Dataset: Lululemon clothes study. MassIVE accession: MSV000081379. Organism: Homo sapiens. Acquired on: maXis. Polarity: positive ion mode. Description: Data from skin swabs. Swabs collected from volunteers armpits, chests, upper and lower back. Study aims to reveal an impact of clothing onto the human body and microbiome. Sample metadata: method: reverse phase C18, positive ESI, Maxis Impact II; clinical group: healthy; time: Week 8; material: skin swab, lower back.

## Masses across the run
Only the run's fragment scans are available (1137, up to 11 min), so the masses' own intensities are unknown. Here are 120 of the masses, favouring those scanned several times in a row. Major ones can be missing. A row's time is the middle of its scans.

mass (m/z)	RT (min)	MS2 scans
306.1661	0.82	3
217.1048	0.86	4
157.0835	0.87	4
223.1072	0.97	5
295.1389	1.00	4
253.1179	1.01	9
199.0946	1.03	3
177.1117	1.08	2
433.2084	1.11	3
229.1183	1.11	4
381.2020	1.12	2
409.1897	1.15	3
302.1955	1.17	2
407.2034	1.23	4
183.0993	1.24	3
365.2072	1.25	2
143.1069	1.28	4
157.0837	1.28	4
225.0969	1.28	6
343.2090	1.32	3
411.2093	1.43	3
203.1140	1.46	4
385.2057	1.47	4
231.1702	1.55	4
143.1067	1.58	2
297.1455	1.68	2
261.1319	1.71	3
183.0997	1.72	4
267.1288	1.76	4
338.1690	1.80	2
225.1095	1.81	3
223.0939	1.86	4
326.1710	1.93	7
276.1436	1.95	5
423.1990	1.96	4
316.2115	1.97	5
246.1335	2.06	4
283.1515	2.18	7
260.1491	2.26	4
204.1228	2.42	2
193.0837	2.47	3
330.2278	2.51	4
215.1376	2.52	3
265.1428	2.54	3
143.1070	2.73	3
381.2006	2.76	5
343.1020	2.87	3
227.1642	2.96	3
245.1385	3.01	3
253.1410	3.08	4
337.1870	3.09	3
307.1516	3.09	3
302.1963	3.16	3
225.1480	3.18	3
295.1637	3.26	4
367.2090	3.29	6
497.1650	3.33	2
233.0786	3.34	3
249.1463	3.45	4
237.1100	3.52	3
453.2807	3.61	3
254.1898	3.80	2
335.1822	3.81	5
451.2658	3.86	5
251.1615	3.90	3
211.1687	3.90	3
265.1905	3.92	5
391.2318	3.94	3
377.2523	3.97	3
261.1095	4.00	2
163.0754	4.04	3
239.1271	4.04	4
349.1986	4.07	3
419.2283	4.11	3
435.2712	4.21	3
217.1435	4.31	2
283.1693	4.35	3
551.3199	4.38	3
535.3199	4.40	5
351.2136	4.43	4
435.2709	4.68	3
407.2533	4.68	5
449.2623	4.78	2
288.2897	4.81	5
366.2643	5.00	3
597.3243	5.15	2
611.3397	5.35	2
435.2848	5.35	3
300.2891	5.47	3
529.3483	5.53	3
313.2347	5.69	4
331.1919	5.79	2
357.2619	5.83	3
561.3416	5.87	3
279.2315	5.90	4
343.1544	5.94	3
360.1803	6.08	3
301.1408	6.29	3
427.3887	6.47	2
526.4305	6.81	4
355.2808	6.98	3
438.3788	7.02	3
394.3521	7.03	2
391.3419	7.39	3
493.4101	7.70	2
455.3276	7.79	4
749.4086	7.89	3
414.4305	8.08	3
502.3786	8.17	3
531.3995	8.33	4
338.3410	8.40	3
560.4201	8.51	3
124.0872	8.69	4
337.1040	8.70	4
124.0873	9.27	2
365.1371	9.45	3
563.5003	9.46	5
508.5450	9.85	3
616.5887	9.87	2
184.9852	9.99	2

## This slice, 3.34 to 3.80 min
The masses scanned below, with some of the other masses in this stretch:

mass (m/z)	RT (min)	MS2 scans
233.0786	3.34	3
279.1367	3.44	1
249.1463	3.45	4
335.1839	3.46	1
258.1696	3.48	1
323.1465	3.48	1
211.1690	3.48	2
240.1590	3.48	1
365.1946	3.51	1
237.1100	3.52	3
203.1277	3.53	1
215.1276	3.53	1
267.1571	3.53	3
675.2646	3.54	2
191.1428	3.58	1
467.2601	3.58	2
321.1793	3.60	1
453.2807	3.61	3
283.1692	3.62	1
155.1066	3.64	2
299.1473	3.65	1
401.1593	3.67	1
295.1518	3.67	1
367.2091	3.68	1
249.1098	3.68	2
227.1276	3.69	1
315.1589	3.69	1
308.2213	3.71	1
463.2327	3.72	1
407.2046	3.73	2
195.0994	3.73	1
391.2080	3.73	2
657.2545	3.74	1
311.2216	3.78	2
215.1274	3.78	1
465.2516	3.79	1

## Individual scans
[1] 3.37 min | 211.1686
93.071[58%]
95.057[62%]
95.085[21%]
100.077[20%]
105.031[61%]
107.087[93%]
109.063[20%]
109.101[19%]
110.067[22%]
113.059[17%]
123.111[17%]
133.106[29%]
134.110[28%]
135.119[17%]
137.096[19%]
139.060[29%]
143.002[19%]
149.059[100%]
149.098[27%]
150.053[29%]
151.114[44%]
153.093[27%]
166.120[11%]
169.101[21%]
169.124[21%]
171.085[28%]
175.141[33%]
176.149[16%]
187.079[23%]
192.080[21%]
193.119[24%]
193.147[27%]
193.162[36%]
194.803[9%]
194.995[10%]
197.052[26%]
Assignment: Tentative composition C13H23O2+. Much of the strong signal is not assigned to this ion.

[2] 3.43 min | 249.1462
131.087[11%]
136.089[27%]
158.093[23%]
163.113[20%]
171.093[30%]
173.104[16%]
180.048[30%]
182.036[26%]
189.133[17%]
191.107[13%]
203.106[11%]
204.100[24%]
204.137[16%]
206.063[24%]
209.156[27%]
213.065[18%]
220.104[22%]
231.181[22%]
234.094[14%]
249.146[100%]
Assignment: Tentative composition C13H22NaO3+. This ion alone may not settle the call.

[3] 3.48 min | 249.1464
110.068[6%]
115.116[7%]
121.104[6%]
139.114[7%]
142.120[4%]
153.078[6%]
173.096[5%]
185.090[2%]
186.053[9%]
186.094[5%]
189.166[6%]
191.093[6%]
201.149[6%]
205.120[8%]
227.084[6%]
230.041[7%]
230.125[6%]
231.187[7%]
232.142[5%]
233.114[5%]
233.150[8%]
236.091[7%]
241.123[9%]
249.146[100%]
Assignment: Tentative composition C13H22NaO3+. This ion alone may not settle the call.

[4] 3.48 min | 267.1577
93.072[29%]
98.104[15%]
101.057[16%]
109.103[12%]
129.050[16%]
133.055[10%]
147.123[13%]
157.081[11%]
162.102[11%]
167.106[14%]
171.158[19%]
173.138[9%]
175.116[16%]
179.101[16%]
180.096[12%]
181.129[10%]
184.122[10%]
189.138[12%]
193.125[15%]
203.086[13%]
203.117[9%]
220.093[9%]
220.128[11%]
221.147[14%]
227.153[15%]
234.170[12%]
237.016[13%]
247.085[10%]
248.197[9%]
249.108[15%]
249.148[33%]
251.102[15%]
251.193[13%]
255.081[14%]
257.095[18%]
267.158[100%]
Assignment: Tentative composition C15H23O4+. A better scan would help confirm this. Much of the strong signal is not assigned to this ion.

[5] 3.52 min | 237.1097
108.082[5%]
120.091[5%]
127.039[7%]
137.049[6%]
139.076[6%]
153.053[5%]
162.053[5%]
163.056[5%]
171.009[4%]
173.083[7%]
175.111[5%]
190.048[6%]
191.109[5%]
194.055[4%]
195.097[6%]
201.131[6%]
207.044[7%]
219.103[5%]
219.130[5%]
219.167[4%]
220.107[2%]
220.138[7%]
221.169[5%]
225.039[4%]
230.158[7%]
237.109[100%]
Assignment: Tentative composition C11H18NaO4+. This ion alone may not settle the call.

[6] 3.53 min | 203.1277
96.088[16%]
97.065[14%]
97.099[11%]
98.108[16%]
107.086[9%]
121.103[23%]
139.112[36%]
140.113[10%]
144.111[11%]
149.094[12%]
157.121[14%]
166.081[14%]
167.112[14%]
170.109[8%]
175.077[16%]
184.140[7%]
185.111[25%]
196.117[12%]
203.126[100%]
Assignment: Ion C10H19O4+, likely [M+H]+ of C10H18O4; structure open.

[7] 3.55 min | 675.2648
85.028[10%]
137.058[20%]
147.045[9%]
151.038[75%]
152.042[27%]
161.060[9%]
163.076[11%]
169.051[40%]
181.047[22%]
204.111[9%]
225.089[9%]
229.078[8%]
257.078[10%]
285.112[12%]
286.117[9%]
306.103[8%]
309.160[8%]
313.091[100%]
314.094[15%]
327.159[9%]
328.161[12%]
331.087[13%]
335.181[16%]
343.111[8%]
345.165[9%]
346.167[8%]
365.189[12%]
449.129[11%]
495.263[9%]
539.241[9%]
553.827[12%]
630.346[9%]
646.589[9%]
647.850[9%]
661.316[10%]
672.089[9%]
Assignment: Tentative composition C34H43O14+.
Peaks:
  495.263: C26H39O9+
  449.129: C18H25O13+
  365.189: C27H25O+
  345.165: C27H21+
  343.111: C26H15O+
  335.181: C26H23+
  331.087: C10H19O12+
  327.159: C20H23O4+
  313.091: C14H17O8+
  285.112: C17H17O4+
  257.078: C15H13O4+
  225.089: C15H13O2+
  169.051: C8H9O4+
  163.076: C10H11O2+
  161.060: C10H9O2+
  151.038: C8H7O3+
  147.045: C9H7O2+
  85.028: C4H5O2+
Ranked candidates for C34H42O14 [M+H]+:
  19% COc1cc(CC(CO)C(CO)Cc2ccc(OC3OC(COC(=O)c4ccc(O)c(OC)c4)C(O)C(O)C3O)c(OC)c2)ccc1O
  81% none of these

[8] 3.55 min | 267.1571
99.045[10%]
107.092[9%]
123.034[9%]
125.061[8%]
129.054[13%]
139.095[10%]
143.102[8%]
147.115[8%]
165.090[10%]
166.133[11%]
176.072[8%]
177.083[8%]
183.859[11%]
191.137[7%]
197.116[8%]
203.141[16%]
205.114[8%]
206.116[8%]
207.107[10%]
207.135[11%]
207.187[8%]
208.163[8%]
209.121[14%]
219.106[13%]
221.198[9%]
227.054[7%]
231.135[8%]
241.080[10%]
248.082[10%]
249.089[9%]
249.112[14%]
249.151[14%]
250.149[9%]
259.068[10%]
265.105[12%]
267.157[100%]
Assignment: Tentative composition C15H23O4+. A better scan would help confirm this.

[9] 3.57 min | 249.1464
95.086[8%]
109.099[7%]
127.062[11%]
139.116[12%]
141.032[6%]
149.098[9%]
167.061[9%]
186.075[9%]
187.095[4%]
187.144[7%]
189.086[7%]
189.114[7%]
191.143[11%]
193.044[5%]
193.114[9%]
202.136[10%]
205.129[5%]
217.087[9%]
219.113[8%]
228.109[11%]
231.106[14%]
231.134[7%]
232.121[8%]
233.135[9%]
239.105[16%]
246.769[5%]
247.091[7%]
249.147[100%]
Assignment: Tentative composition C13H22NaO3+. This ion alone may not settle the call.

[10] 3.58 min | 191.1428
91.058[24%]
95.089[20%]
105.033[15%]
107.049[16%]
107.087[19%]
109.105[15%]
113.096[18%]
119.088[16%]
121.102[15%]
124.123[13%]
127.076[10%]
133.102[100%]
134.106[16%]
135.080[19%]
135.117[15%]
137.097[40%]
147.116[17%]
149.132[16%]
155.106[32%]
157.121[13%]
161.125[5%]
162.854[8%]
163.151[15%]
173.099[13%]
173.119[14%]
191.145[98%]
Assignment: Tentative composition C13H19O+.
Peaks:
  191.145: precursor
  149.132: C11H17+ loss of C2H2O
  147.116: C11H15+ loss of C2H4O
  137.097: C9H13O+ loss of C4H6
  135.117: C10H15+ loss of C3H4O
  135.080: C9H11O+ loss of C4H8
  133.102: C10H13+ loss of C3H6O
  121.102: C9H13+ loss of C4H6O
  113.096: C7H13O+ loss of C6H6
  107.087: C8H11+ loss of C5H8O
  107.049: C7H7O+ loss of C6H12
  105.033: C7H5O+ loss of C6H14

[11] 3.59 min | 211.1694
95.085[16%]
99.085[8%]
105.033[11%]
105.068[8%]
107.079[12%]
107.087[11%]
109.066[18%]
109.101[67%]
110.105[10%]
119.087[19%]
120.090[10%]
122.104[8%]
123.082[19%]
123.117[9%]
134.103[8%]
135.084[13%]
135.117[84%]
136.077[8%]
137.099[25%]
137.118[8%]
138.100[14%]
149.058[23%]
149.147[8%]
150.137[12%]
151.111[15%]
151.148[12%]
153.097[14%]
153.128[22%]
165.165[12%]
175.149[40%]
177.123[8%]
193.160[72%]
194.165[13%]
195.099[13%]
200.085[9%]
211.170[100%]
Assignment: Ion C13H23O2+, likely [M+H]+ of C13H22O2; structure open.
Peaks:
  211.170: precursor
  193.160: C13H21O+ loss of H2O
  175.149: C13H19+ loss of 2 H2O
  165.165: C12H21+ loss of CH2O2
  153.128: C10H17O+ loss of C3H6O
  151.148: C11H19+ loss of C2H4O2
  151.111: C10H15O+ loss of C3H8O
  135.117: C10H15+ loss of C3H8O2
  123.117: C9H15+ loss of C4H8O2
  123.082: C8H11O+ loss of C5H12O
  109.101: C8H13+
  109.066: C7H9O+
  107.087: C8H11+
  105.068: C8H9+
  95.085: C7H11+

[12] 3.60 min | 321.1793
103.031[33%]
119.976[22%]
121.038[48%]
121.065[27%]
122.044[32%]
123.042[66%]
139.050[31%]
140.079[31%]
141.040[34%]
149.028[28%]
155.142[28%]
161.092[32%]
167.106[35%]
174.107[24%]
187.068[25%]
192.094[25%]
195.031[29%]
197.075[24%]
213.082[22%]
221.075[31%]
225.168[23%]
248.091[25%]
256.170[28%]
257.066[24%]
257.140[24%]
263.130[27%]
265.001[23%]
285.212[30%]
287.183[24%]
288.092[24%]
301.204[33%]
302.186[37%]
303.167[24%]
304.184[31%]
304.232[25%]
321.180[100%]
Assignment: Tentative composition C17H25N2O4+. The call may need more than this one scan.

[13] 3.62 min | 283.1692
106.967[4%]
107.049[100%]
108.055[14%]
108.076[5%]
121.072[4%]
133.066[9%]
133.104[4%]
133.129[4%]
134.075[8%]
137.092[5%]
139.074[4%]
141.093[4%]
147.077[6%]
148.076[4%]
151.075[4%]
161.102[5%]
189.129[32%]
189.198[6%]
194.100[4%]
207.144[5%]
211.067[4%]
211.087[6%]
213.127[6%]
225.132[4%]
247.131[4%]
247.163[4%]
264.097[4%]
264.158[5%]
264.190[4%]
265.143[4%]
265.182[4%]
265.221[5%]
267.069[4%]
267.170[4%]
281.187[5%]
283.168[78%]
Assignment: Tentative composition C19H23O2+.
Peaks:
  283.168: precursor
  213.127: C15H17O+ loss of C4H6O
  189.129: C13H17O+ loss of C6H6O
  151.075: C9H11O2+
  133.066: C9H9O+
  107.049: C7H7O+

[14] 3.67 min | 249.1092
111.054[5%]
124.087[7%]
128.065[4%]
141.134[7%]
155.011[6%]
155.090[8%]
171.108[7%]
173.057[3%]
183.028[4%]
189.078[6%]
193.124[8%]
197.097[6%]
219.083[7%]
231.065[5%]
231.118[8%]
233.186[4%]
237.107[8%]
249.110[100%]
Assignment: Composition C12H18NaO4+; not identified further. This ion alone may not settle the call.

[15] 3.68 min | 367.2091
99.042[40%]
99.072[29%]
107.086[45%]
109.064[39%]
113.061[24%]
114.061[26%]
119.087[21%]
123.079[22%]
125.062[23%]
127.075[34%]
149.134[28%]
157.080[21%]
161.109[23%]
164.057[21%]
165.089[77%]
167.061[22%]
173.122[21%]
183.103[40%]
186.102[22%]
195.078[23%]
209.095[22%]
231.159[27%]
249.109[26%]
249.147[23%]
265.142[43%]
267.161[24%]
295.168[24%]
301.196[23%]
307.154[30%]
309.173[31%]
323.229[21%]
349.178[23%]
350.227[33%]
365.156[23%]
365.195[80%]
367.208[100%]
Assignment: By mass alone: 149.134 C11H17+, 107.086 C8H11+. No formula scored well. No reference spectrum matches.

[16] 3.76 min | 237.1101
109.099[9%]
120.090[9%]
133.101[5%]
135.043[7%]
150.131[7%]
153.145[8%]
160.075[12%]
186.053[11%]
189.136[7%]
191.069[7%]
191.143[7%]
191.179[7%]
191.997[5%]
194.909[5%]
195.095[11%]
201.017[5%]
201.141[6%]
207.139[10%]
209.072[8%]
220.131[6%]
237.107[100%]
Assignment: Composition C11H18NaO4+; not identified further. This ion alone may not settle the call.

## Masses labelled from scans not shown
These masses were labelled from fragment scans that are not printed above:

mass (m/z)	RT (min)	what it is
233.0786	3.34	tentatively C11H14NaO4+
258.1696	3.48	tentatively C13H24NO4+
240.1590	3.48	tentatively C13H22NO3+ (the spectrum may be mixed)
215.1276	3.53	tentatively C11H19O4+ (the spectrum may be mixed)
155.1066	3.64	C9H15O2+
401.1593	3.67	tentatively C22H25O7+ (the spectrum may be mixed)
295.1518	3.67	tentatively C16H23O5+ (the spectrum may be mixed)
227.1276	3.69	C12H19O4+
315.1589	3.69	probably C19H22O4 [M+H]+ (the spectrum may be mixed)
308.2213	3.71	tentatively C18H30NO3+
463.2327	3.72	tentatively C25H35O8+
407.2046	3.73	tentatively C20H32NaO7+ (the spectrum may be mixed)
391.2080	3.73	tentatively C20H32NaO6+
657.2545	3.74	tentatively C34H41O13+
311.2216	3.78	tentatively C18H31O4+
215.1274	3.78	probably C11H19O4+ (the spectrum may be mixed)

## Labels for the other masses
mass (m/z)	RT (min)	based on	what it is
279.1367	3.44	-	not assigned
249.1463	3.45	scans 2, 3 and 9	tentatively C13H22NaO3+
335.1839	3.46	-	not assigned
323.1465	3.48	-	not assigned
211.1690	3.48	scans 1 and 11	probably C13H22O2 [M+H]+
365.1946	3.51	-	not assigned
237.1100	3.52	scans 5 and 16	tentatively C11H18NaO4+
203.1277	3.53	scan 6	probably C10H18O4 [M+H]+
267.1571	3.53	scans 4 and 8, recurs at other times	tentatively C15H23O4+ (the spectrum may be mixed) (perhaps background, or a peak's tail)
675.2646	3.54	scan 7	tentatively C34H43O14+
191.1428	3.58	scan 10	tentatively C13H19O+
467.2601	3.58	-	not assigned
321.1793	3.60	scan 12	tentatively C17H25N2O4+
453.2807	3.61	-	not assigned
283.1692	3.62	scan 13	tentatively C19H23O2+
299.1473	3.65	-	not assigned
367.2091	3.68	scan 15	not assigned
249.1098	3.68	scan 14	probably C12H18NaO4+
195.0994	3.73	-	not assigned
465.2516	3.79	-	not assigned